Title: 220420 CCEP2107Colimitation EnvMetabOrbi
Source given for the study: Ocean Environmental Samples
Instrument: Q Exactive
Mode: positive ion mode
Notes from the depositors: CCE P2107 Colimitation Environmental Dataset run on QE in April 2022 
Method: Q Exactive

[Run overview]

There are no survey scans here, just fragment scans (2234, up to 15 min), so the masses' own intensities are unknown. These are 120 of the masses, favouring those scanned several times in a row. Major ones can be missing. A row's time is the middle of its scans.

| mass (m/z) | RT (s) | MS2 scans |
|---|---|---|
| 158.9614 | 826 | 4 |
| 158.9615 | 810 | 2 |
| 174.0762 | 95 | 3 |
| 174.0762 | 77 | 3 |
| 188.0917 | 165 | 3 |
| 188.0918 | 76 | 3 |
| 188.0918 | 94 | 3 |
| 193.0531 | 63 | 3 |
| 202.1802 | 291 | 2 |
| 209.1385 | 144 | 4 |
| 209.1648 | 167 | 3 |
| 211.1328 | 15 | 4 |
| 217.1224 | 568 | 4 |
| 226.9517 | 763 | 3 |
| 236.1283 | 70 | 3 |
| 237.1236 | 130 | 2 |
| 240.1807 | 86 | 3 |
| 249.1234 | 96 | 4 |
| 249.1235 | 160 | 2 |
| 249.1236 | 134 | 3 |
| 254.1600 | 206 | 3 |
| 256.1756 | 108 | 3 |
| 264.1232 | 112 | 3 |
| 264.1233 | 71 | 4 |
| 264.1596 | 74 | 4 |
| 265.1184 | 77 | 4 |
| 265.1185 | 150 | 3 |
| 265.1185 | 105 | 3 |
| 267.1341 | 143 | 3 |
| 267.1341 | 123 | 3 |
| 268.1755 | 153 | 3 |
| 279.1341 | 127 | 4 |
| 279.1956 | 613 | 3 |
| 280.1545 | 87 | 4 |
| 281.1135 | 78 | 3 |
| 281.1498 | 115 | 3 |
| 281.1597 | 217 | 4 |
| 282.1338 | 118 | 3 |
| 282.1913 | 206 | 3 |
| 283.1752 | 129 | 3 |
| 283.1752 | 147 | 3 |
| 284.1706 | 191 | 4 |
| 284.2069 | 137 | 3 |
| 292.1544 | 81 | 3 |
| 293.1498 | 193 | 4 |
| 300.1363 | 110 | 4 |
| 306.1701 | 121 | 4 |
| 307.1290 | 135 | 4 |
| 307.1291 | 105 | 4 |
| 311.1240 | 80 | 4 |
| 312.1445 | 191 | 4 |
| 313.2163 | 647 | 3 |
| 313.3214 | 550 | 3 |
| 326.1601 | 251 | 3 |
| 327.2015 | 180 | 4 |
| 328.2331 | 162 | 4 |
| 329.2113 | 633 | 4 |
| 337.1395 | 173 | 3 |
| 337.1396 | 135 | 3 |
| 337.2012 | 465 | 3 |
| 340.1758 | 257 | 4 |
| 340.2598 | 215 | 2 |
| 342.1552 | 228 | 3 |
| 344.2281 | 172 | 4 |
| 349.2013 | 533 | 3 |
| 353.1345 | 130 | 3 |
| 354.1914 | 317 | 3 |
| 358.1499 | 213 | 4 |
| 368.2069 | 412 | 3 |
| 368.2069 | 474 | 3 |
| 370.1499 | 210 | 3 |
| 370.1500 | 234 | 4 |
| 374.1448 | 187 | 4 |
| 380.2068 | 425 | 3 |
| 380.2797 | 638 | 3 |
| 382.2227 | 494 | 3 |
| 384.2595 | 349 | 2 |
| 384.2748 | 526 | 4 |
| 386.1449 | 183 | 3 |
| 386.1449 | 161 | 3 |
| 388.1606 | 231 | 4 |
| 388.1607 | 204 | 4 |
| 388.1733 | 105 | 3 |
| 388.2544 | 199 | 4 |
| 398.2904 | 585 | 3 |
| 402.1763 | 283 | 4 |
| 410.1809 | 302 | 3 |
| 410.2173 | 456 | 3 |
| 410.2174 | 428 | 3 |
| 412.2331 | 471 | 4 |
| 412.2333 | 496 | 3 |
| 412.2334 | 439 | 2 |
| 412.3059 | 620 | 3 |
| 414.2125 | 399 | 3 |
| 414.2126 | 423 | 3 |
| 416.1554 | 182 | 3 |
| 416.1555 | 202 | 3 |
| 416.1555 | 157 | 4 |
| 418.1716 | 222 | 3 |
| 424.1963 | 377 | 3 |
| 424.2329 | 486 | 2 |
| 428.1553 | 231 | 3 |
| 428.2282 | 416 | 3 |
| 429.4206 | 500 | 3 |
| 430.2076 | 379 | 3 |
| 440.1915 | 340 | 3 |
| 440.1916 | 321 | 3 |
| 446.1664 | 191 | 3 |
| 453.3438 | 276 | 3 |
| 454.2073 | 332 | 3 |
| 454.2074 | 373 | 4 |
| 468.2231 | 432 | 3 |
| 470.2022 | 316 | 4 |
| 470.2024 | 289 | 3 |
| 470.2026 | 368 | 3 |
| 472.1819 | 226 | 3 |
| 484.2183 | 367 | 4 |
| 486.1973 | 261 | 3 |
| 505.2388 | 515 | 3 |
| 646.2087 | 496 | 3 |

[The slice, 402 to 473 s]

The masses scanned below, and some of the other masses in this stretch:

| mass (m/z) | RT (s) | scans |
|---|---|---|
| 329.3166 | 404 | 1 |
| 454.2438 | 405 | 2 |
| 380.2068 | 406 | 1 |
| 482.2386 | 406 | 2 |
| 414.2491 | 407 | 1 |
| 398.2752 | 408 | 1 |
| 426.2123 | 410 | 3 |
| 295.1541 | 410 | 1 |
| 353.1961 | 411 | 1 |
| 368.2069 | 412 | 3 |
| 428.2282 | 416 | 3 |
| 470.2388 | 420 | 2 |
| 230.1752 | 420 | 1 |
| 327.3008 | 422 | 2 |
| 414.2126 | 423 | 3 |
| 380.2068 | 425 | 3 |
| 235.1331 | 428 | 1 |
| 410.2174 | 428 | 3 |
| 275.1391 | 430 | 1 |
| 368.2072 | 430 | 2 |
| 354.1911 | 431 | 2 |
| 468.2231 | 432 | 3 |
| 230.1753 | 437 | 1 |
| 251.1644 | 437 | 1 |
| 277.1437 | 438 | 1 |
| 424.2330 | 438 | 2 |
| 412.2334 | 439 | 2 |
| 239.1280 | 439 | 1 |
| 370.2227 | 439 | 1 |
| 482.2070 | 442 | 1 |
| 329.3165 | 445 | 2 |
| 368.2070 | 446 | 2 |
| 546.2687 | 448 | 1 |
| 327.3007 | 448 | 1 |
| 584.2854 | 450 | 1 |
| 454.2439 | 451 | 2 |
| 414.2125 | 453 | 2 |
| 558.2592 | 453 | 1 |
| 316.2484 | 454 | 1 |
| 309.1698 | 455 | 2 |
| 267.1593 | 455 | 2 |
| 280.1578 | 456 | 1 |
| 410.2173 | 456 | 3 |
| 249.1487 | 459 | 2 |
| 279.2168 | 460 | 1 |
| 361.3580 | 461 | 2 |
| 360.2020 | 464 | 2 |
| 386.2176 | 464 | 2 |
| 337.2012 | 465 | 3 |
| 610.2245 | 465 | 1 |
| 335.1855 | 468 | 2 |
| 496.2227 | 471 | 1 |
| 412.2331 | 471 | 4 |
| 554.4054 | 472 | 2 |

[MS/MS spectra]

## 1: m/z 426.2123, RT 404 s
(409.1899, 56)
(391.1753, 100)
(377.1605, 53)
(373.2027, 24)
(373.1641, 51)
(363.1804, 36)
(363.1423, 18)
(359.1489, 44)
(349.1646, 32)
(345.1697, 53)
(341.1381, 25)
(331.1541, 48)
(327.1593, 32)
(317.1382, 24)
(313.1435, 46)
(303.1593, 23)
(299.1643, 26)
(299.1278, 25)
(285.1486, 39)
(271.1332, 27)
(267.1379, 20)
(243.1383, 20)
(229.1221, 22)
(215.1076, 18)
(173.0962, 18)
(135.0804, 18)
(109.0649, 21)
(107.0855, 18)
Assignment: Ion C21H32NO8+, likely [M+NH4]+ of C21H28O8; structure open. Confidence 0.97.
Peak formulas, by exact mass: m/z 107.0855 C8H11+ | m/z 109.0649 C7H9O+ | m/z 135.0804 C9H11O+ | m/z 173.0962 C12H13O+ | m/z 215.1076 C14H15O2+ | m/z 229.1221 C15H17O2+ | m/z 243.1383 C16H19O2+ | m/z 267.1379 C18H19O2+ | m/z 285.1486 C18H21O3+ | m/z 299.1278 C18H19O4+ | m/z 299.1643 C19H23O3+ | m/z 303.1593 C18H23O4+ | m/z 313.1435 C19H21O4+ | m/z 317.1382 C18H21O5+ | m/z 327.1593 C20H23O4+ | m/z 331.1541 C19H23O5+ | m/z 341.1381 C20H21O5+ | m/z 345.1697 C20H25O5+ | m/z 349.1646 C19H25O6+ | m/z 359.1489 C20H23O6+ | m/z 363.1804 C20H27O6+ | m/z 373.1641 C21H25O6+ | m/z 377.1605 C20H25O7+ | m/z 391.1753 C21H27O7+

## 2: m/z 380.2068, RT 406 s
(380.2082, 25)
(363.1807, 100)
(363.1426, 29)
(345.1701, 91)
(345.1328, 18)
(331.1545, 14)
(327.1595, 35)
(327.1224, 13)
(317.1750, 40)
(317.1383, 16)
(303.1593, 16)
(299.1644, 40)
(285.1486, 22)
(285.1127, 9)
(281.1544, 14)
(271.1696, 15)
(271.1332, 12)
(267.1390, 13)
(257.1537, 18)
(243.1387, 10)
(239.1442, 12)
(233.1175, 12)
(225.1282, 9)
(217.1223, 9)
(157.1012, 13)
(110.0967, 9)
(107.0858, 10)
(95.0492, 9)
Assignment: The ion is C20H30NO6+. Confidence 1.00.
Peak formulas, by exact mass: m/z 95.0492 C6H7O+ | m/z 107.0858 C8H11+ | m/z 157.1012 C12H13+ | m/z 217.1223 C14H17O2+ | m/z 233.1175 C14H17O3+ | m/z 239.1442 C17H19O+ | m/z 243.1387 C16H19O2+ | m/z 257.1537 C17H21O2+ | m/z 267.1390 C18H19O2+ | m/z 271.1332 C17H19O3+ | m/z 271.1696 C18H23O2+ | m/z 281.1544 C19H21O2+ | m/z 285.1127 C17H17O4+ | m/z 285.1486 C18H21O3+ | m/z 299.1644 C19H23O3+ | m/z 303.1593 C18H23O4+ | m/z 317.1383 C18H21O5+ | m/z 317.1750 C19H25O4+ | m/z 327.1595 C20H23O4+ | m/z 331.1545 C19H23O5+ | m/z 345.1701 C20H25O5+ | m/z 363.1807 C20H27O6+ | m/z 380.2082 C20H30NO6+ precursor

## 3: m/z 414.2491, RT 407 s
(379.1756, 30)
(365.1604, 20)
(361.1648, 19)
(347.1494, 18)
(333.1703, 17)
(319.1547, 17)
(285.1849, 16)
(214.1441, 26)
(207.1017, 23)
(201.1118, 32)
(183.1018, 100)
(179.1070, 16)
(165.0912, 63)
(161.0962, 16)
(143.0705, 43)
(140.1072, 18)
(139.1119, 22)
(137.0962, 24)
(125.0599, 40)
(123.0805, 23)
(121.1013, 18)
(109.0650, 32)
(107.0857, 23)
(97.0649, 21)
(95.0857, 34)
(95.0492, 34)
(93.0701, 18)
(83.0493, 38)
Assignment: Ion C21H36NO7+, likely [M+H]+ of C21H35NO7; structure open. Confidence 0.89.
Peak formulas, by exact mass: m/z 83.0493 C5H7O+ | m/z 93.0701 C7H9+ | m/z 95.0492 C6H7O+ | m/z 95.0857 C7H11+ | m/z 97.0649 C6H9O+ | m/z 107.0857 C8H11+ | m/z 109.0650 C7H9O+ | m/z 121.1013 C9H13+ | m/z 123.0805 C8H11O+ | m/z 125.0599 C7H9O2+ | m/z 137.0962 C9H13O+ | m/z 139.1119 C9H15O+ | m/z 140.1072 C8H14NO+ | m/z 143.0705 C7H11O3+ | m/z 161.0962 C11H13O+ | m/z 165.0912 C10H13O2+ | m/z 179.1070 C11H15O2+ | m/z 183.1018 C10H15O3+ | m/z 201.1118 C10H17O4+ | m/z 207.1017 C12H15O3+ | m/z 214.1441 C11H20NO3+ | m/z 285.1849 C19H25O2+ | m/z 319.1547 C18H23O5+ | m/z 333.1703 C19H25O5+

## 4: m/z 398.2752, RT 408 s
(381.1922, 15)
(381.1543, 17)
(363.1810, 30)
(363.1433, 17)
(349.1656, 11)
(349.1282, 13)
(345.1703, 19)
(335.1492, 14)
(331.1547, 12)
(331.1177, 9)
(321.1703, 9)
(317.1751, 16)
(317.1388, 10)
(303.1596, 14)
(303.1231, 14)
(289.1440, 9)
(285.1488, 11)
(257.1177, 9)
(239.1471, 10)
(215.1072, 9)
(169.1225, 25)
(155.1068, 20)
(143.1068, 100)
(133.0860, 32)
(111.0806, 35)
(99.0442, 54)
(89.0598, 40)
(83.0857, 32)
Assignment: Ion C18H40NO8+, likely [M+NH4]+ of C18H36O8; structure open. Confidence 0.99.
Peak formulas, by exact mass: m/z 83.0857 C6H11+ | m/z 89.0598 C4H9O2+ | m/z 99.0442 C5H7O2+ | m/z 111.0806 C7H11O+ | m/z 133.0860 C6H13O3+ | m/z 143.1068 C8H15O2+ | m/z 155.1068 C9H15O2+ | m/z 169.1225 C10H17O2+ | m/z 215.1072 C14H15O2+

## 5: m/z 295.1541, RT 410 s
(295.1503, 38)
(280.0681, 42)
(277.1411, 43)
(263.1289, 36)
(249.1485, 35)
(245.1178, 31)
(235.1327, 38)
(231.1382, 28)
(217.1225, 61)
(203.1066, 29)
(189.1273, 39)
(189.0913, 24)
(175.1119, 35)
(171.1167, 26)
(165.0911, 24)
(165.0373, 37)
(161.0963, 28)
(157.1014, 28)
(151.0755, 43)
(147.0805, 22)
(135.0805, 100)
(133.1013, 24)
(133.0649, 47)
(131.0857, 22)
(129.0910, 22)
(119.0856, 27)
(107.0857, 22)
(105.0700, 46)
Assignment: Ion C16H23O5+, likely [M+H]+ of C16H22O5; structure open. Confidence 0.85.
Peak formulas, by exact mass: m/z 105.0700 C8H9+ | m/z 107.0857 C8H11+ | m/z 119.0856 C9H11+ | m/z 129.0910 C7H13O2+ | m/z 131.0857 C10H11+ | m/z 133.0649 C9H9O+ | m/z 133.1013 C10H13+ | m/z 135.0805 C9H11O+ | m/z 147.0805 C10H11O+ | m/z 151.0755 C9H11O2+ | m/z 157.1014 C12H13+ | m/z 161.0963 C11H13O+ | m/z 165.0911 C10H13O2+ | m/z 171.1167 C13H15+ | m/z 175.1119 C12H15O+ | m/z 189.0913 C12H13O2+ | m/z 189.1273 C13H17O+ | m/z 203.1066 C13H15O2+ | m/z 217.1225 C14H17O2+ | m/z 231.1382 C15H19O2+ | m/z 235.1327 C14H19O3+ | m/z 245.1178 C15H17O3+ | m/z 249.1485 C15H21O3+ | m/z 263.1289 C15H19O4+

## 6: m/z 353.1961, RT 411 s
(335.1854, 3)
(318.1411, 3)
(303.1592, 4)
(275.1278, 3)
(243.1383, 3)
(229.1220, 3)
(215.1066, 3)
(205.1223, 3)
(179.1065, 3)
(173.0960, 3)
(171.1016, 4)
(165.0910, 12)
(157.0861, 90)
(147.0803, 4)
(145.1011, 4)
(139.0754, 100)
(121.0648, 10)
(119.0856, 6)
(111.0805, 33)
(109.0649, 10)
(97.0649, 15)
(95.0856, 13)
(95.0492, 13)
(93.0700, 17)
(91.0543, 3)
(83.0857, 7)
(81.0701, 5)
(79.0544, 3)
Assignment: The ion is C19H29O6+. Confidence 1.00.
Peak formulas, by exact mass: m/z 81.0701 C6H9+ | m/z 83.0857 C6H11+ | m/z 93.0700 C7H9+ | m/z 95.0492 C6H7O+ | m/z 95.0856 C7H11+ | m/z 97.0649 C6H9O+ | m/z 109.0649 C7H9O+ | m/z 111.0805 C7H11O+ | m/z 119.0856 C9H11+ | m/z 121.0648 C8H9O+ | m/z 139.0754 C8H11O2+ | m/z 147.0803 C10H11O+ | m/z 157.0861 C8H13O3+ | m/z 165.0910 C10H13O2+ | m/z 171.1016 C9H15O3+

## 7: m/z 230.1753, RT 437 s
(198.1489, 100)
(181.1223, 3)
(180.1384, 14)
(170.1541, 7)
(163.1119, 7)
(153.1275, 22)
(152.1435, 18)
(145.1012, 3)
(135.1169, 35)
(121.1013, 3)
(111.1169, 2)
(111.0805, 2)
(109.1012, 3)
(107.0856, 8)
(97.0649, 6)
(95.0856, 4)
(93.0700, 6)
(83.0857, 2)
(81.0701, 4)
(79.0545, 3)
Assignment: Ion C12H24NO3+, likely [M+H]+ of C12H23NO3; structure open. Confidence 1.00. Class: Fatty Acyls.
Peak formulas, by exact mass: m/z 81.0701 C6H9+ | m/z 93.0700 C7H9+ | m/z 95.0856 C7H11+ | m/z 97.0649 C6H9O+ | m/z 107.0856 C8H11+ | m/z 135.1169 C10H15+ | m/z 152.1435 C10H18N+ | m/z 153.1275 C10H17O+ | m/z 163.1119 C11H15O+ | m/z 170.1541 C10H20NO+ | m/z 180.1384 C11H18NO+ | m/z 198.1489 C11H20NO2+

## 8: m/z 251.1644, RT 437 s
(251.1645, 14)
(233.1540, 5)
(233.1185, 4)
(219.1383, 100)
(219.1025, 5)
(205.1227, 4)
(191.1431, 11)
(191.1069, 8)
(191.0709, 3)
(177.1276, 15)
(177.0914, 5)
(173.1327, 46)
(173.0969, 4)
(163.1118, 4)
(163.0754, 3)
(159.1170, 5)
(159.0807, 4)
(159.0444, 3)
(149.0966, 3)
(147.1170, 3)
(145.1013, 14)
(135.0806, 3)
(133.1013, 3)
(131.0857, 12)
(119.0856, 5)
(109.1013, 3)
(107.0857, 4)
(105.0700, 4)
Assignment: Ion C15H23O3+, likely [M+H]+ of C15H22O3; structure open. Confidence 0.92.
Peak formulas, by exact mass: m/z 107.0857 C8H11+ | m/z 119.0856 C9H11+ | m/z 131.0857 C10H11+ | m/z 145.1013 C11H13+ | m/z 159.1170 C12H15+ | m/z 173.0969 C12H13O+ | m/z 173.1327 C13H17+ | m/z 177.0914 C11H13O2+ | m/z 177.1276 C12H17O+ | m/z 191.1069 C12H15O2+ | m/z 191.1431 C13H19O+ | m/z 219.1383 C14H19O2+ | m/z 233.1540 C15H21O2+ | m/z 251.1645 C15H23O3+ precursor

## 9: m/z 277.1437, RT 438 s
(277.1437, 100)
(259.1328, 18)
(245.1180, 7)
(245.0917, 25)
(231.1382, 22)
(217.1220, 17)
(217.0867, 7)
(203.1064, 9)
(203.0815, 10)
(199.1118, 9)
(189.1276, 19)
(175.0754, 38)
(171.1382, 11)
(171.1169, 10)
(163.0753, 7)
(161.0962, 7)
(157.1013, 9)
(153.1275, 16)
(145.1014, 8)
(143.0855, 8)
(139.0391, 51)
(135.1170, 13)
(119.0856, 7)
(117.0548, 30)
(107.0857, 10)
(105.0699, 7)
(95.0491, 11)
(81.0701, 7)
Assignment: The ion is C16H21O4+. Confidence 1.00.
Peak formulas, by exact mass: m/z 81.0701 C6H9+ | m/z 95.0491 C6H7O+ | m/z 105.0699 C8H9+ | m/z 107.0857 C8H11+ | m/z 117.0548 C5H9O3+ | m/z 119.0856 C9H11+ | m/z 135.1170 C10H15+ | m/z 139.0391 C7H7O3+ | m/z 143.0855 C11H11+ | m/z 145.1014 C11H13+ | m/z 153.1275 C10H17O+ | m/z 157.1013 C12H13+ | m/z 161.0962 C11H13O+ | m/z 163.0753 C10H11O2+ | m/z 171.1169 C13H15+ | m/z 175.0754 C11H11O2+ | m/z 189.1276 C13H17O+ | m/z 199.1118 C14H15O+ | m/z 203.1064 C13H15O2+ | m/z 217.0867 C13H13O3+ | m/z 217.1220 C14H17O2+ | m/z 231.1382 C15H19O2+ | m/z 245.1180 C15H17O3+ | m/z 259.1328 C16H19O3+ | m/z 277.1437 C16H21O4+ precursor

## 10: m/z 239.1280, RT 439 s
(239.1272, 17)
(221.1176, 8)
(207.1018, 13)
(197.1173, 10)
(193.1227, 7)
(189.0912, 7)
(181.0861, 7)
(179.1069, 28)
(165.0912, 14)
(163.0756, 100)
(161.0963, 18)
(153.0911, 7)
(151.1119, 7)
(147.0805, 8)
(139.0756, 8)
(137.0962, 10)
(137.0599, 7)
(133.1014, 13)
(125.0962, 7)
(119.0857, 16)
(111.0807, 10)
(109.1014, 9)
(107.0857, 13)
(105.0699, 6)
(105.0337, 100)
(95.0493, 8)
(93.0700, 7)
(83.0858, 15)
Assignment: Ion C13H19O4+, likely [M+H]+ of C13H18O4; structure open. Confidence 0.98. Class: Benzene and substituted derivatives.
Peak formulas, by exact mass: m/z 83.0858 C6H11+ | m/z 93.0700 C7H9+ | m/z 95.0493 C6H7O+ | m/z 105.0337 C7H5O+ | m/z 105.0699 C8H9+ | m/z 107.0857 C8H11+ | m/z 109.1014 C8H13+ | m/z 111.0807 C7H11O+ | m/z 119.0857 C9H11+ | m/z 125.0962 C8H13O+ | m/z 133.1014 C10H13+ | m/z 137.0599 C8H9O2+ | m/z 137.0962 C9H13O+ | m/z 139.0756 C8H11O2+ | m/z 147.0805 C10H11O+ | m/z 151.1119 C10H15O+ | m/z 153.0911 C9H13O2+ | m/z 161.0963 C11H13O+ | m/z 163.0756 C10H11O2+ | m/z 165.0912 C10H13O2+ | m/z 179.1069 C11H15O2+ | m/z 181.0861 C10H13O3+ | m/z 189.0912 C12H13O2+ | m/z 193.1227 C12H17O2+ | m/z 197.1173 C11H17O3+ | m/z 207.1018 C12H15O3+ | m/z 221.1176 C13H17O3+ | m/z 239.1272 C13H19O4+ precursor

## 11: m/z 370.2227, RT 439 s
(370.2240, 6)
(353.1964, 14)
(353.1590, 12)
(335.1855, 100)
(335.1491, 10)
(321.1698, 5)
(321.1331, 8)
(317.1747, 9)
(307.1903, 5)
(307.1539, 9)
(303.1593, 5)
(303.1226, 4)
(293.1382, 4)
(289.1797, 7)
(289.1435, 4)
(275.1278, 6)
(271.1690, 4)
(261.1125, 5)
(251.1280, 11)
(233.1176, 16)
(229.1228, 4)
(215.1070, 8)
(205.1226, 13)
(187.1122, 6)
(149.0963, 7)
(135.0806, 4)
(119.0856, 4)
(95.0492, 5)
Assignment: Ion C19H32NO6+, likely [M+NH4]+ of C19H28O6; structure open. Confidence 0.98.
Peak formulas, by exact mass: m/z 95.0492 C6H7O+ | m/z 119.0856 C9H11+ | m/z 135.0806 C9H11O+ | m/z 149.0963 C10H13O+ | m/z 187.1122 C13H15O+ | m/z 205.1226 C13H17O2+ | m/z 251.1280 C14H19O4+ | m/z 271.1690 C18H23O2+ | m/z 275.1278 C16H19O4+ | m/z 289.1435 C17H21O4+ | m/z 289.1797 C18H25O3+ | m/z 293.1382 C16H21O5+ | m/z 303.1593 C18H23O4+ | m/z 307.1539 C17H23O5+ | m/z 307.1903 C18H27O4+ | m/z 317.1747 C19H25O4+ | m/z 321.1698 C18H25O5+ | m/z 335.1855 C19H27O5+ | m/z 353.1964 C19H29O6+ | m/z 370.2240 C19H32NO6+ precursor

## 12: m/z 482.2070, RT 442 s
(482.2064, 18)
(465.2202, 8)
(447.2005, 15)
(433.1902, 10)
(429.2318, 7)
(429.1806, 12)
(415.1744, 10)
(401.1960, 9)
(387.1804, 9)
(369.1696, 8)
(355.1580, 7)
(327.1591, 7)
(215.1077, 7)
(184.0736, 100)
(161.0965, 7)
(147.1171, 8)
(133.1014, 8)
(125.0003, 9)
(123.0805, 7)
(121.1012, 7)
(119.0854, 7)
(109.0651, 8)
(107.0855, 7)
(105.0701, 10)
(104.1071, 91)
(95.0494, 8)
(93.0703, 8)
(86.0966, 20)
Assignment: By mass alone: 147.1171 C11H15+, 133.1014 C10H13+, 123.0805 C8H11O+, 121.1012 C9H13+, 119.0854 C9H11+, 109.0651 C7H9O+, 107.0855 C8H11+, 105.0701 C8H9+, 104.1071 C5H14NO+, 95.0494 C6H7O+, 93.0703 C7H9+, 86.0966 C5H12N+.

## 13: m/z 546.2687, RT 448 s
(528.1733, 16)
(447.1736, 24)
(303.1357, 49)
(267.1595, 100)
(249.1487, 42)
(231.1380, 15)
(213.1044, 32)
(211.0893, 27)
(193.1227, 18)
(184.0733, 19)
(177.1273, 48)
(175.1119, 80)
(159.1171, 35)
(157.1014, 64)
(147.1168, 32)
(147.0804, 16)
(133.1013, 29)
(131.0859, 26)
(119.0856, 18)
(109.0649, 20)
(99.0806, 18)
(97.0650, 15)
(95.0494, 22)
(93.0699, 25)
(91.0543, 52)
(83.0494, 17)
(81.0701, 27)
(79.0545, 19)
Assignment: By mass alone: 159.1171 C12H15+, 157.1014 C12H13+, 147.1168 C11H15+, 133.1013 C10H13+, 131.0859 C10H11+, 119.0856 C9H11+, 109.0649 C7H9O+, 99.0806 C6H11O+, 97.0650 C6H9O+, 95.0494 C6H7O+, 93.0699 C7H9+, 91.0543 C7H7+, 83.0494 C5H7O+, 81.0701 C6H9+, 79.0545 C6H7+.

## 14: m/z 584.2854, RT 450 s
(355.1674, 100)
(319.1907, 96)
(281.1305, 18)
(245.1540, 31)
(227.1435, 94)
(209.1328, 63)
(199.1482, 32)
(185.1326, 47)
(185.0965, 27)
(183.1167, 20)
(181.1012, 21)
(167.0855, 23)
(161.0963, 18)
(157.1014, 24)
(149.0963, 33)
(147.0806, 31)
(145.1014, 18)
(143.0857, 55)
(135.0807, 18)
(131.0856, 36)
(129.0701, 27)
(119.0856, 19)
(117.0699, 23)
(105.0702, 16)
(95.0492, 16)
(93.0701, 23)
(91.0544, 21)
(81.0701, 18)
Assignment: By mass alone: 157.1014 C12H13+, 149.0963 C10H13O+, 145.1014 C11H13+, 143.0857 C11H11+, 135.0807 C9H11O+, 131.0856 C10H11+, 129.0701 C10H9+, 119.0856 C9H11+, 117.0699 C9H9+, 105.0702 C8H9+, 95.0492 C6H7O+, 93.0701 C7H9+, 91.0544 C7H7+, 81.0701 C6H9+.

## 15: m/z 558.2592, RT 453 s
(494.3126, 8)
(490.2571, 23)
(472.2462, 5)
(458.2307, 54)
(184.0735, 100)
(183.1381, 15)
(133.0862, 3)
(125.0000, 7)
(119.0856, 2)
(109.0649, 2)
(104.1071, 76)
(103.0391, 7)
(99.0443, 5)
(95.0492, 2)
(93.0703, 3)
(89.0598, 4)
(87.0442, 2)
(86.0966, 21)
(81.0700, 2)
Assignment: By mass alone: 104.1071 C5H14NO+, 103.0391 C4H7O3+, 99.0443 C5H7O2+, 86.0966 C5H12N+. Formula candidates: C23H46NO10P2+, score 0.23.

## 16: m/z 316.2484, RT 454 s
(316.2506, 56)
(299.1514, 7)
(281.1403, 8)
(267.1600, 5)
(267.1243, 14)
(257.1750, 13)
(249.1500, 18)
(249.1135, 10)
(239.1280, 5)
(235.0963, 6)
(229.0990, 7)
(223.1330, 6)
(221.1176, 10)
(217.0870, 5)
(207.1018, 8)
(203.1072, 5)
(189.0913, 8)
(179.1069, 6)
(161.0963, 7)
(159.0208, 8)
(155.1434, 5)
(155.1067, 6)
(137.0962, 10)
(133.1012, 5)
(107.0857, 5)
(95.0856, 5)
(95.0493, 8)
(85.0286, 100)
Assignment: Mass differences fit C3H9N to 257.1750. By mass alone: 155.1067 C9H15O2+, 107.0857 C8H11+, 95.0493 C6H7O+, 85.0286 C4H5O2+. Formula candidates: C17H34NO4+, score 0.14.

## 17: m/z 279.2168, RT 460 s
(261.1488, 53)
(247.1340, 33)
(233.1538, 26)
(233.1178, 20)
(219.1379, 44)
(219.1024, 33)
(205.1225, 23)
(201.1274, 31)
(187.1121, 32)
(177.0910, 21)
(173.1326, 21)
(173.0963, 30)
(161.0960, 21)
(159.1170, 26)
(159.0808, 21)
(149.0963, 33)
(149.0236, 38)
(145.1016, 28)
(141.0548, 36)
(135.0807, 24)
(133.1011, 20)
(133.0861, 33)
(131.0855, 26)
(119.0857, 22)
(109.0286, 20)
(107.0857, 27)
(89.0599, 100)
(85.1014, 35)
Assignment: By mass alone: 133.0861 C6H13O3+, 89.0599 C4H9O2+, 85.1014 C6H13+.

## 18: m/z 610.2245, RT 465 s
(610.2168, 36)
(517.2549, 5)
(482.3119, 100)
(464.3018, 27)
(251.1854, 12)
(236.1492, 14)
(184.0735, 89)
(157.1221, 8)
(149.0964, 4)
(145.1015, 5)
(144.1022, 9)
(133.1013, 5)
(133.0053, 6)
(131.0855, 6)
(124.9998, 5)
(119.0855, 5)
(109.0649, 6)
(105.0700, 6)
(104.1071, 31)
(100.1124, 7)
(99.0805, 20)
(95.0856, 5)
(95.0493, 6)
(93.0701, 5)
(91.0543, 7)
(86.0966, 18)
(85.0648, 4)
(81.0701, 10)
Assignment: By mass alone: 157.1221 C9H17O2+, 145.1015 C11H13+, 144.1022 C7H14NO2+, 131.0855 C10H11+, 109.0649 C7H9O+, 105.0700 C8H9+, 104.1071 C5H14NO+, 100.1124 C6H14N+, 99.0805 C6H11O+, 95.0493 C6H7O+, 93.0701 C7H9+, 91.0543 C7H7+, 86.0966 C5H12N+, 81.0701 C6H9+.

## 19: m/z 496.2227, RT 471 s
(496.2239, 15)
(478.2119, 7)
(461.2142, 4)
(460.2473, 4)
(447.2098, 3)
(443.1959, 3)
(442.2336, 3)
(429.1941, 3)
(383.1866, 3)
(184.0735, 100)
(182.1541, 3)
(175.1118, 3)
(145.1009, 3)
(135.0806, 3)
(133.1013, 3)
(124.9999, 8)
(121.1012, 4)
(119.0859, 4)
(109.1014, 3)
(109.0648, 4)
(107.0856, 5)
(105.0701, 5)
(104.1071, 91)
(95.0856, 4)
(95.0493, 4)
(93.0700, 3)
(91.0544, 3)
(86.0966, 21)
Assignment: By mass alone: 107.0856 C8H11+, 104.1071 C5H14NO+, 86.0966 C5H12N+. Formula candidates: C30H30N3O4+, score 0.30; C21H38NO10S+, score 0.10.

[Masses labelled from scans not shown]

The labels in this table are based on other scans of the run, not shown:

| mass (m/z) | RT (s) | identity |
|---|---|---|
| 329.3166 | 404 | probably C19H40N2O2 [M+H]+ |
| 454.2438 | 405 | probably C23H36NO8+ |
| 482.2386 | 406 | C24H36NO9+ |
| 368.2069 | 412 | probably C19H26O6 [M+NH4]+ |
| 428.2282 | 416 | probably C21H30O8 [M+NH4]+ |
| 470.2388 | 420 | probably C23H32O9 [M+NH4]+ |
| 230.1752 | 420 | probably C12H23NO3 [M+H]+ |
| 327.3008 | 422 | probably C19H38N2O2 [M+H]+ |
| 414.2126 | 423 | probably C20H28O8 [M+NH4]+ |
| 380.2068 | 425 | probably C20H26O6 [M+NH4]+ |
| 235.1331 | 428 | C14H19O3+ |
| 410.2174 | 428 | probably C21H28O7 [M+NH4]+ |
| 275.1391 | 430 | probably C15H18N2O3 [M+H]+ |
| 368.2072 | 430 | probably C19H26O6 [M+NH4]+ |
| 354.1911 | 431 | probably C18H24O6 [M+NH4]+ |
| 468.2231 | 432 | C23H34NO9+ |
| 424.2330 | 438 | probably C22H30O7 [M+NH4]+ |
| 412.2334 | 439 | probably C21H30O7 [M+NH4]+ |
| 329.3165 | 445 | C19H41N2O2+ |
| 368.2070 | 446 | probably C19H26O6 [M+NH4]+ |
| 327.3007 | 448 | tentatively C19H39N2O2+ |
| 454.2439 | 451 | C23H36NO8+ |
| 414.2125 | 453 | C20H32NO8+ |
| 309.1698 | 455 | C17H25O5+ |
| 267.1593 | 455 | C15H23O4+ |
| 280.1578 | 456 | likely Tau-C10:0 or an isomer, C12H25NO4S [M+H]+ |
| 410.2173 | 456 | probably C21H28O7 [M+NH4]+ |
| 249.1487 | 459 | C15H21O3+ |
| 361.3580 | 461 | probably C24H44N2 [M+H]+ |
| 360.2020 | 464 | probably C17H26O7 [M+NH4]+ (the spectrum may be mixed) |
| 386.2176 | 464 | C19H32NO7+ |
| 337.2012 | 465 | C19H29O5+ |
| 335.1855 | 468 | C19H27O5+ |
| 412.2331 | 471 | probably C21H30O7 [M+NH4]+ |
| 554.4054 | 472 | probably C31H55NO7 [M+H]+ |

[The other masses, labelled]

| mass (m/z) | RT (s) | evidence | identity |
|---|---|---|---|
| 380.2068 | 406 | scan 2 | C20H30NO6+ |
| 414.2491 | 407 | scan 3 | probably C21H35NO7 [M+H]+ |
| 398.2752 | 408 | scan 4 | probably C18H36O8 [M+NH4]+ |
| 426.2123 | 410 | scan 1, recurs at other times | probably C21H28O8 [M+NH4]+ (perhaps background, or a peak's tail) |
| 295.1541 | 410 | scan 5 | probably C16H22O5 [M+H]+ |
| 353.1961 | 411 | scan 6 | C19H29O6+ |
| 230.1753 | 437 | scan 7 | probably C12H23NO3 [M+H]+ |
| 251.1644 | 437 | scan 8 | probably C15H22O3 [M+H]+ |
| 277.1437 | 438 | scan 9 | C16H21O4+ |
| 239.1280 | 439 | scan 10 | probably C13H18O4 [M+H]+ |
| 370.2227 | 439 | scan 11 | probably C19H28O6 [M+NH4]+ |
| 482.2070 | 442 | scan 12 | unassigned |
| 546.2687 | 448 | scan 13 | unassigned |
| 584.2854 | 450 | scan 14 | unassigned |
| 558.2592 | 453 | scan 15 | unassigned |
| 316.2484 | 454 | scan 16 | unassigned |
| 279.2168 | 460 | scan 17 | unassigned |
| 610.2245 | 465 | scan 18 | unassigned |
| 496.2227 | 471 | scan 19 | unassigned |